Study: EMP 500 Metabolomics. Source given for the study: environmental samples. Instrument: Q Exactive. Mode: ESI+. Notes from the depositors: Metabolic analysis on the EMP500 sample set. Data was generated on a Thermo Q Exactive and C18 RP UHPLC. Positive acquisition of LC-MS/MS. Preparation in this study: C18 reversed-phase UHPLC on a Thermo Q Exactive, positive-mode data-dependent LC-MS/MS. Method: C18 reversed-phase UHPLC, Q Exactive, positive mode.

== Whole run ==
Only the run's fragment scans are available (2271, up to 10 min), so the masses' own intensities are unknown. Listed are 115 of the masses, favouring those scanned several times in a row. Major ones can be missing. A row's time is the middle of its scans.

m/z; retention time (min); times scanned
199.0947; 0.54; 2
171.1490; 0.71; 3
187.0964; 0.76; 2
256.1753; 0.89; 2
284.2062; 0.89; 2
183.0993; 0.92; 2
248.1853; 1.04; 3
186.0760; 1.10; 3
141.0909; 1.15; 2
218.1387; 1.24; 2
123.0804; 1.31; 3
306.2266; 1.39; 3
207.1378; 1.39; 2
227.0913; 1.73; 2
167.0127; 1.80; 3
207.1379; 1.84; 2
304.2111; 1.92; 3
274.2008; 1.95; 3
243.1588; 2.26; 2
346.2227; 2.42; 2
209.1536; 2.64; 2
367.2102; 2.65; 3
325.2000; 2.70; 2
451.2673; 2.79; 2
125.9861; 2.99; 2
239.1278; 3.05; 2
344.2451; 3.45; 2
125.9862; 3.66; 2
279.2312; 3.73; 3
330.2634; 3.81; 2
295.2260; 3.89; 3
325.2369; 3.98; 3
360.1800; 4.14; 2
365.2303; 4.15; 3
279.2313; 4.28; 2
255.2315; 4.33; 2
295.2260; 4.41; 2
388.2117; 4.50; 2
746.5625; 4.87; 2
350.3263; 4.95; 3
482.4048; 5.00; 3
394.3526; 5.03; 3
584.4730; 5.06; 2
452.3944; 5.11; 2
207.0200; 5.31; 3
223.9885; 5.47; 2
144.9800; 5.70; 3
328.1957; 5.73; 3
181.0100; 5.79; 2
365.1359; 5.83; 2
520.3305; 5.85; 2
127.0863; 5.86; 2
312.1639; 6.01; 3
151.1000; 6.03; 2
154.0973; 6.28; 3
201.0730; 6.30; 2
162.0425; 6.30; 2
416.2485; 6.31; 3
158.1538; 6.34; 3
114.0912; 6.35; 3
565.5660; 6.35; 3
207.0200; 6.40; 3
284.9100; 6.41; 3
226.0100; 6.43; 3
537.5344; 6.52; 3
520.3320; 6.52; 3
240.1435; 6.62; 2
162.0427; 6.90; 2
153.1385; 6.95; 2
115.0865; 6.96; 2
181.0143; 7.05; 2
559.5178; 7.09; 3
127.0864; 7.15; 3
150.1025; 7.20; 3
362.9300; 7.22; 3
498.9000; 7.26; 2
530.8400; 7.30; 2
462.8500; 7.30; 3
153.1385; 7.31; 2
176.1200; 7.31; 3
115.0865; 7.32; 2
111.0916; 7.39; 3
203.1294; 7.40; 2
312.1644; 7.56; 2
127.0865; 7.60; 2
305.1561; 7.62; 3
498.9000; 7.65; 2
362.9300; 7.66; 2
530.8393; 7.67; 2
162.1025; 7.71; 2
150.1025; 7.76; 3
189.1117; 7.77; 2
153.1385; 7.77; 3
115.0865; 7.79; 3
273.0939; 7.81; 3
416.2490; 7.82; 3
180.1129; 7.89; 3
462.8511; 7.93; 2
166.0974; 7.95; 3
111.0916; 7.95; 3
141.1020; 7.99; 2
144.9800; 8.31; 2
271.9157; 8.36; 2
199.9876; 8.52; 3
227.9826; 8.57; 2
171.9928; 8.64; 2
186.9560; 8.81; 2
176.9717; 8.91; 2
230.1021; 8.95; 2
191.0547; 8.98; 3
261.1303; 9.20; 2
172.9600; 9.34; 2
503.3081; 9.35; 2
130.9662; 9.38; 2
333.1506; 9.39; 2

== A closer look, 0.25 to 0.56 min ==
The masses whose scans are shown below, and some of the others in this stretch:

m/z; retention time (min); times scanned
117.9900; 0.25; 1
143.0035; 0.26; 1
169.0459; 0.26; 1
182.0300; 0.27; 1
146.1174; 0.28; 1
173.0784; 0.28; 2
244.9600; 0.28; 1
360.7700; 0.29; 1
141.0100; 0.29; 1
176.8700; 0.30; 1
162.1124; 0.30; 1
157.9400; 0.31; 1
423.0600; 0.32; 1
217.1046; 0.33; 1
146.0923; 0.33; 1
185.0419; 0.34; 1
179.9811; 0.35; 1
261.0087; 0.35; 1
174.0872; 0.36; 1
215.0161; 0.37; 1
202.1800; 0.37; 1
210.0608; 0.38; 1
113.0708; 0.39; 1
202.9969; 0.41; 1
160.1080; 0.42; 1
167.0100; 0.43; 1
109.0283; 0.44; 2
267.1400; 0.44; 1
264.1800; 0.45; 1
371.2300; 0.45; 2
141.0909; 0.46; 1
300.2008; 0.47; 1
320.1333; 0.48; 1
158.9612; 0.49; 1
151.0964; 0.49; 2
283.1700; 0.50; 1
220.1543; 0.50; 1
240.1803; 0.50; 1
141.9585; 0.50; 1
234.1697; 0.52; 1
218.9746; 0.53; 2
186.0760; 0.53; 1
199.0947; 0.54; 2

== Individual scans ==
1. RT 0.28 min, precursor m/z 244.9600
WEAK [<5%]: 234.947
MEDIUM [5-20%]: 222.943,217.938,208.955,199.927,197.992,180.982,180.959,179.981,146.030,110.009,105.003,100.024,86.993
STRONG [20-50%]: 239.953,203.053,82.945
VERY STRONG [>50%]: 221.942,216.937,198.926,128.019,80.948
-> Likely inorganic or metal-containing ion. Estimated probability 0.80.

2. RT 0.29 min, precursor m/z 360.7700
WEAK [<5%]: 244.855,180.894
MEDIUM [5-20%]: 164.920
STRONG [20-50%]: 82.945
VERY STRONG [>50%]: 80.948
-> Likely inorganic or metal-containing ion. Estimated probability 0.80.

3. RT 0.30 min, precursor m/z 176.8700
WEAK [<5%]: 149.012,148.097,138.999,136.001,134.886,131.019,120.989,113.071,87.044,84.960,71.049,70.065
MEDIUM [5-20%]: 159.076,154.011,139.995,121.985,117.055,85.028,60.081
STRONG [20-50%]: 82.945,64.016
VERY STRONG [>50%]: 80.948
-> Likely inorganic or metal-containing ion. This scan alone may not settle the call. Estimated probability 0.78.

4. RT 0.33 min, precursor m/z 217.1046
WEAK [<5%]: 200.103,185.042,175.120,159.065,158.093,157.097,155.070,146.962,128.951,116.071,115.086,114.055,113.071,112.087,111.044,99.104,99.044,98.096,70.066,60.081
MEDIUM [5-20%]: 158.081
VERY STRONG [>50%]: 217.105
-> Likely Azimexon, CC(C)(N1CC1C#N)N1CC1C(N)=O (C9H14N4O, [M+Na]+). This scan alone may not settle the call. Estimated probability 0.72.
Possible structures for C9H14N4O [M+Na]+ (probability): Azimexon, CC(C)(N1CC1C#N)N1CC1C(N)=O, p=72% | none of these, p=28%
Peak assignments: 60.081: C3H10N+ | 70.066: C4H8N+ | 98.096: C6H12N+ | 112.087: C5H10N3+ | 113.071: C5H9N2O+ | 115.086: C5H11N2O+ | 158.081: C8H11N2Na+• | 159.065: C6H8N4Na+ | 200.103: C9H13N4Na+• | 217.105: C9H14N4NaO+ (precursor)

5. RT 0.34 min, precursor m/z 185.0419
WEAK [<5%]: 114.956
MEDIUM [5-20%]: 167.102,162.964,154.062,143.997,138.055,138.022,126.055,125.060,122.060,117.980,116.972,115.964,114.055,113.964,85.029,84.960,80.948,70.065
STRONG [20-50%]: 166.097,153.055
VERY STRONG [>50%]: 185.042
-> Small ions: 85.029 C4H5O2+.

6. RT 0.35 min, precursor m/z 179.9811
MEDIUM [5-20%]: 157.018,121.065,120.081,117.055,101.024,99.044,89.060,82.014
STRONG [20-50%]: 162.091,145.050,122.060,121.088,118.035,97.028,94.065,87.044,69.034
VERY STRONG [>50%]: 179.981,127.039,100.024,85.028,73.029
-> Losses from the precursor: SO3 to 100.024.

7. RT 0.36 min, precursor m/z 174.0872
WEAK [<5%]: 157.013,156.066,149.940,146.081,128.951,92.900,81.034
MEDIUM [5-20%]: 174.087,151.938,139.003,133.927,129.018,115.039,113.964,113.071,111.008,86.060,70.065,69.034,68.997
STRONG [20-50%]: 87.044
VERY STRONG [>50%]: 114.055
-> Ion C6H12N3O3+, likely [M+H]+ of C6H11N3O3; structure open. Estimated probability 0.82.
Possible structures for C6H11N3O3 [M+H]+ (probability): 2-oxoarginine, N=C(N)NCCCC(=O)C(=O)O, p=20% | 5-(hydrazinylmethylideneamino)-2-oxopentanoic acid, NN=CNCCCC(=O)C(=O)O, p=6% | methyl (4E)-4-(carbamoylhydrazinylidene)butanoate, COC(=O)CCC=NNC(N)=O, p=3% | none of these, p=71%
Peak assignments: 68.997: C3HO2+ | 69.034: C4H5O+ | 70.065: C4H8N+ | 81.034: C5H5O+ | 86.060: C4H8NO+ | 87.044: C4H7O2+ | 113.071: C5H9N2O+ | 114.055: C5H8NO2+ | 115.039: C5H7O3+ | 174.087: C6H12N3O3+ (precursor)

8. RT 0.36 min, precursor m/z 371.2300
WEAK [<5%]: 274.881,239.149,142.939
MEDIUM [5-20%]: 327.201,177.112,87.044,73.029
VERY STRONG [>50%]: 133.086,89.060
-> Likely Octaethylene glycol, OCCOCCOCCOCCOCCOCCOCCOCCO or a close isomer (C16H34O9, [M+H]+). Estimated probability 0.77.
Possible structures for C16H34O9 [M+H]+ (probability): Octaethylene glycol, OCCOCCOCCOCCOCCOCCOCCOCCO, p=46% | none of these, p=54%
Peak assignments: 73.029: C3H5O2+ | 87.044: C4H7O2+ | 89.060: C4H9O2+ | 133.086: C6H13O3+ | 177.112: C8H17O4+ | 327.201: C14H31O8+

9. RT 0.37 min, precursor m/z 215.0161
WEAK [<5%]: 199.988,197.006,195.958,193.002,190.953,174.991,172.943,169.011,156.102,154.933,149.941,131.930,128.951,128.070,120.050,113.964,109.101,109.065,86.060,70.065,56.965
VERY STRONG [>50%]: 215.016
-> Losses from the precursor: H2O to 197.006, CH2O2 to 169.011.

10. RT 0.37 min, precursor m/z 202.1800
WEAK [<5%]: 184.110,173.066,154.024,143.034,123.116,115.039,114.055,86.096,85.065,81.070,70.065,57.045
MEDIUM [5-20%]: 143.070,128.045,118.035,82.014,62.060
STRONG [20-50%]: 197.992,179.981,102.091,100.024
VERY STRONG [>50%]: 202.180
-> Composition C11H24NO2+; not identified further. Much of the strong signal is not assigned to this ion.

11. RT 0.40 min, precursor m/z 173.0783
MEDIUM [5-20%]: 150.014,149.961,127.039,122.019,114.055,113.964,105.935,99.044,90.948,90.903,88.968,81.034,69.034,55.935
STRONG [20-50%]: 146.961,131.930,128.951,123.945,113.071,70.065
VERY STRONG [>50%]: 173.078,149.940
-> Small ions: 114.055 C5H8NO2+, 113.071 C5H9N2O+, 70.065 C4H8N+. Possible markers: 70.065 (proline immonium).

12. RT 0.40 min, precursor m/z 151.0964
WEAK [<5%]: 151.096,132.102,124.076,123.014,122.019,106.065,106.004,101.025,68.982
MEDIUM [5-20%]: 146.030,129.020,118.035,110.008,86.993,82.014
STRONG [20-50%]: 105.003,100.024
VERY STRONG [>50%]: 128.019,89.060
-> Ion C6H15O4+, likely [M+H]+ of C6H14O4; structure open. Much of the strong signal is not assigned to this ion.

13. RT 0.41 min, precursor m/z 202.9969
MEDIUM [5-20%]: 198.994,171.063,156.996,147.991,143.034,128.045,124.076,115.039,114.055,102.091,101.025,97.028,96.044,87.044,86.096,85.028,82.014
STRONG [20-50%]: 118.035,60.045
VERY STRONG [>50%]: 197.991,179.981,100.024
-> Likely magnesium adduct ion: MgC4H7N2O4S+. Estimated probability 0.50.

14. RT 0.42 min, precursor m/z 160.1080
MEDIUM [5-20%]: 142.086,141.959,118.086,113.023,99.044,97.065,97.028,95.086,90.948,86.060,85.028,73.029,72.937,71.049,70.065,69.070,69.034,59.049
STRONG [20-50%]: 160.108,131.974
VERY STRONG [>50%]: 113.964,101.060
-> Ion C6H14N3O2+, likely [M+H]+ of C6H13N3O2; structure open. Much of the strong signal is not assigned to this ion.

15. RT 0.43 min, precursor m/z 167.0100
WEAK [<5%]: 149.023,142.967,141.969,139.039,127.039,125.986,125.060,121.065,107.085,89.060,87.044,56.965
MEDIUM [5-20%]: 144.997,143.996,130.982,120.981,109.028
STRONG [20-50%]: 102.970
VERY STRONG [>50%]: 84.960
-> Likely inorganic or metal-containing ion. Estimated probability 0.80.

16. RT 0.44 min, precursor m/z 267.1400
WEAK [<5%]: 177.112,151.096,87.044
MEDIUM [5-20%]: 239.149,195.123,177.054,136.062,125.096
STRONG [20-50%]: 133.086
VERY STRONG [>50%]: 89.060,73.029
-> Small ions: 89.060 C4H9O2+, 73.029 C3H5O2+. Possible markers: 89.060 (polyethylene glycol unit).

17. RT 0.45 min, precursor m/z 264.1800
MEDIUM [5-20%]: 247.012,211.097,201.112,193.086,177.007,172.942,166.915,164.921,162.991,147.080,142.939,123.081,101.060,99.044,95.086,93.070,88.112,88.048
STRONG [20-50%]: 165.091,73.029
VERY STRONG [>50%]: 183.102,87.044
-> Best ion formula, uncertain: C12H26NO5+. Estimated probability 0.63.
Peak assignments: 73.029: C3H5O2+ | 87.044: C4H7O2+ | 93.070: C7H9+ | 95.086: C7H11+ | 99.044: C5H7O2+ | 101.060: C5H9O2+ | 123.081: C8H11O+ | 147.080: C10H11O+ | 165.091: C10H13O2+ | 183.102: C10H15O3+ | 201.112: C10H17O4+

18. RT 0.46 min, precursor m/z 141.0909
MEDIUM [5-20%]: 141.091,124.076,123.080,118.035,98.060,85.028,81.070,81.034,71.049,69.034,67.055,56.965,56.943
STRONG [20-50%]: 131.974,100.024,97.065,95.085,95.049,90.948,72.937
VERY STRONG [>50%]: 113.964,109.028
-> Composition C8H13O2+; not identified further. Much of the strong signal is not assigned to this ion.

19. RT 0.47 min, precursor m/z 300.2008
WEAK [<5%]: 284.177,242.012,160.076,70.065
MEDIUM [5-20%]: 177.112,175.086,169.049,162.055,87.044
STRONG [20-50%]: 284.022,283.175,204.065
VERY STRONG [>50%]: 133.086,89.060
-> Likely Hexaethylene glycol, OCCOCCOCCOCCOCCOCCO or a close isomer (C12H26O7, [M+NH4]+). Estimated probability 0.77.
Possible structures for C12H26O7 [M+NH4]+ (probability): Hexaethylene glycol, OCCOCCOCCOCCOCCOCCO, p=44% | none of these, p=56%
Peak assignments: 87.044: C4H7O2+ | 89.060: C4H9O2+ | 133.086: C6H13O3+ | 283.175: C12H27O7+

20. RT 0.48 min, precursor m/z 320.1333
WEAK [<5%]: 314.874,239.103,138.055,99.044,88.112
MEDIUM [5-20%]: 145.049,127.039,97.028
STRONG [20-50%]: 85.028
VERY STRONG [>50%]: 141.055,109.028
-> Ion C13H22NO8+, likely [M+NH4]+ of C13H18O8; structure open. Estimated probability 0.98.
Possible structures for C13H18O8 [M+NH4]+ (probability): Methoxybenzenediol + O-Hex, COc1cc(O)ccc1OC1OC(CO)C(O)C(O)C1O, p=26% | COc1cc(O)cc(OC2OC(CO)C(O)C(O)C2O)c1, p=13% | Tachioside, COc1cc(OC2OC(CO)C(O)C(O)C2O)ccc1O, p=12% | COc1ccc(O)c(OC2OC(CO)C(O)C(O)C2O)c1, p=7% | COc1c(O)cccc1OC1OC(CO)C(O)C(O)C1O, p=6% | none of these, p=36%
Peak assignments: 85.028: C4H5O2+ | 97.028: C5H5O2+ | 109.028: C6H5O2+ | 127.039: C6H7O3+ | 141.055: C7H9O3+ | 145.049: C6H9O4+

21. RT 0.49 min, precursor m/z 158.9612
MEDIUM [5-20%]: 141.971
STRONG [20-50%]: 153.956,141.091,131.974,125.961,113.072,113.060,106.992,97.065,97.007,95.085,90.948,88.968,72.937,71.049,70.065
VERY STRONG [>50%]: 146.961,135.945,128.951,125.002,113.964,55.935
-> Likely iron adduct ion: FeC3H5NO3+. Estimated probability 0.97.

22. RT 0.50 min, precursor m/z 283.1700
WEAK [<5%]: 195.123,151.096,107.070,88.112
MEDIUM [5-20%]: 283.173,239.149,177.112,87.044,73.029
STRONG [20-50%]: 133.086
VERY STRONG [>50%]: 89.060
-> Small ions: 89.060 C4H9O2+, 87.044 C4H7O2+, 73.029 C3H5O2+. Possible markers: 89.060 (polyethylene glycol unit).

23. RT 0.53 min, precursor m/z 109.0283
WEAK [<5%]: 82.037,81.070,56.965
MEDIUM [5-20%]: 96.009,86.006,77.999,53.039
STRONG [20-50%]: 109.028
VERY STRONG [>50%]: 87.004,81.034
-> Composition C6H5O2+; not identified further. Estimated probability 0.96.
Peak assignments: 53.039: C4H5+ | 81.034: C5H5O+ | 109.028: C6H5O2+ (precursor)

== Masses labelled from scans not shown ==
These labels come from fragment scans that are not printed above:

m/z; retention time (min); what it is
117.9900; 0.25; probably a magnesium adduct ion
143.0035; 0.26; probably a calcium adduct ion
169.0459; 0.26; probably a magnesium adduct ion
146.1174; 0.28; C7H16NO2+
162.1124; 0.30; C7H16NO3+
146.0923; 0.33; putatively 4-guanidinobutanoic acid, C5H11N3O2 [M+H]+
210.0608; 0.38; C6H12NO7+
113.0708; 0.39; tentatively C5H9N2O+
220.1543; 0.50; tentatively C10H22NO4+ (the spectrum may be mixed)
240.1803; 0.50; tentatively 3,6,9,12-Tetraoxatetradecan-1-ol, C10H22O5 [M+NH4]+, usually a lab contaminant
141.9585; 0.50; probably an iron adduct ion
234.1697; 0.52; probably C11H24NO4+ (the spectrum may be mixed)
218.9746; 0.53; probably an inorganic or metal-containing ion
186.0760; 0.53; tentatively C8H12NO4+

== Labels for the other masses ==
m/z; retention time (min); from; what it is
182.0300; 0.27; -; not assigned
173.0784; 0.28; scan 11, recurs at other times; not assigned (perhaps background, or a peak's tail)
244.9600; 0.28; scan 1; probably an inorganic or metal-containing ion
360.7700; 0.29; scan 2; probably an inorganic or metal-containing ion
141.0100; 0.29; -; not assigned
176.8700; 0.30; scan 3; probably an inorganic or metal-containing ion
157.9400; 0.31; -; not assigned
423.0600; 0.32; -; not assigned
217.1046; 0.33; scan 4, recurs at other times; likely Azimexon, C9H14N4O [M+Na]+ (perhaps background, or a peak's tail)
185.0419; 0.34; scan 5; not assigned
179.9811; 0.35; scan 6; not assigned
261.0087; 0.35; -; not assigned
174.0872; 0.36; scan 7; probably C6H11N3O3 [M+H]+
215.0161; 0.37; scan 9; not assigned
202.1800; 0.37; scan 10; probably C11H24NO2+ (the spectrum may be mixed)
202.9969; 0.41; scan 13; probably a magnesium adduct ion
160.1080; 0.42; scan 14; probably C6H13N3O2 [M+H]+ (the spectrum may be mixed)
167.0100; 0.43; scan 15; probably an inorganic or metal-containing ion
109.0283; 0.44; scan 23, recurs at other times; C6H5O2+ (perhaps background, or a peak's tail)
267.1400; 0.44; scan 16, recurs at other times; not assigned (perhaps background, or a peak's tail)
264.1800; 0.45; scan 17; tentatively C12H26NO5+
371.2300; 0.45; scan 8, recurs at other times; likely Octaethylene glycol or an isomer, C16H34O9 [M+H]+, usually a lab contaminant (perhaps background, or a peak's tail)
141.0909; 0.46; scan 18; probably C8H13O2+ (the spectrum may be mixed)
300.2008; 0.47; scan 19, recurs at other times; likely Hexaethylene glycol or an isomer, C12H26O7 [M+NH4]+, usually a lab contaminant (perhaps background, or a peak's tail)
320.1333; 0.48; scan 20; probably C13H18O8 [M+NH4]+
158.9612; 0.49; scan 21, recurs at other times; probably an iron adduct ion (perhaps background, or a peak's tail)
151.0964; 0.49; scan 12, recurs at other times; probably C6H14O4 [M+H]+ (the spectrum may be mixed) (perhaps background, or a peak's tail)
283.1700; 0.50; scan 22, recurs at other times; not assigned (perhaps background, or a peak's tail)
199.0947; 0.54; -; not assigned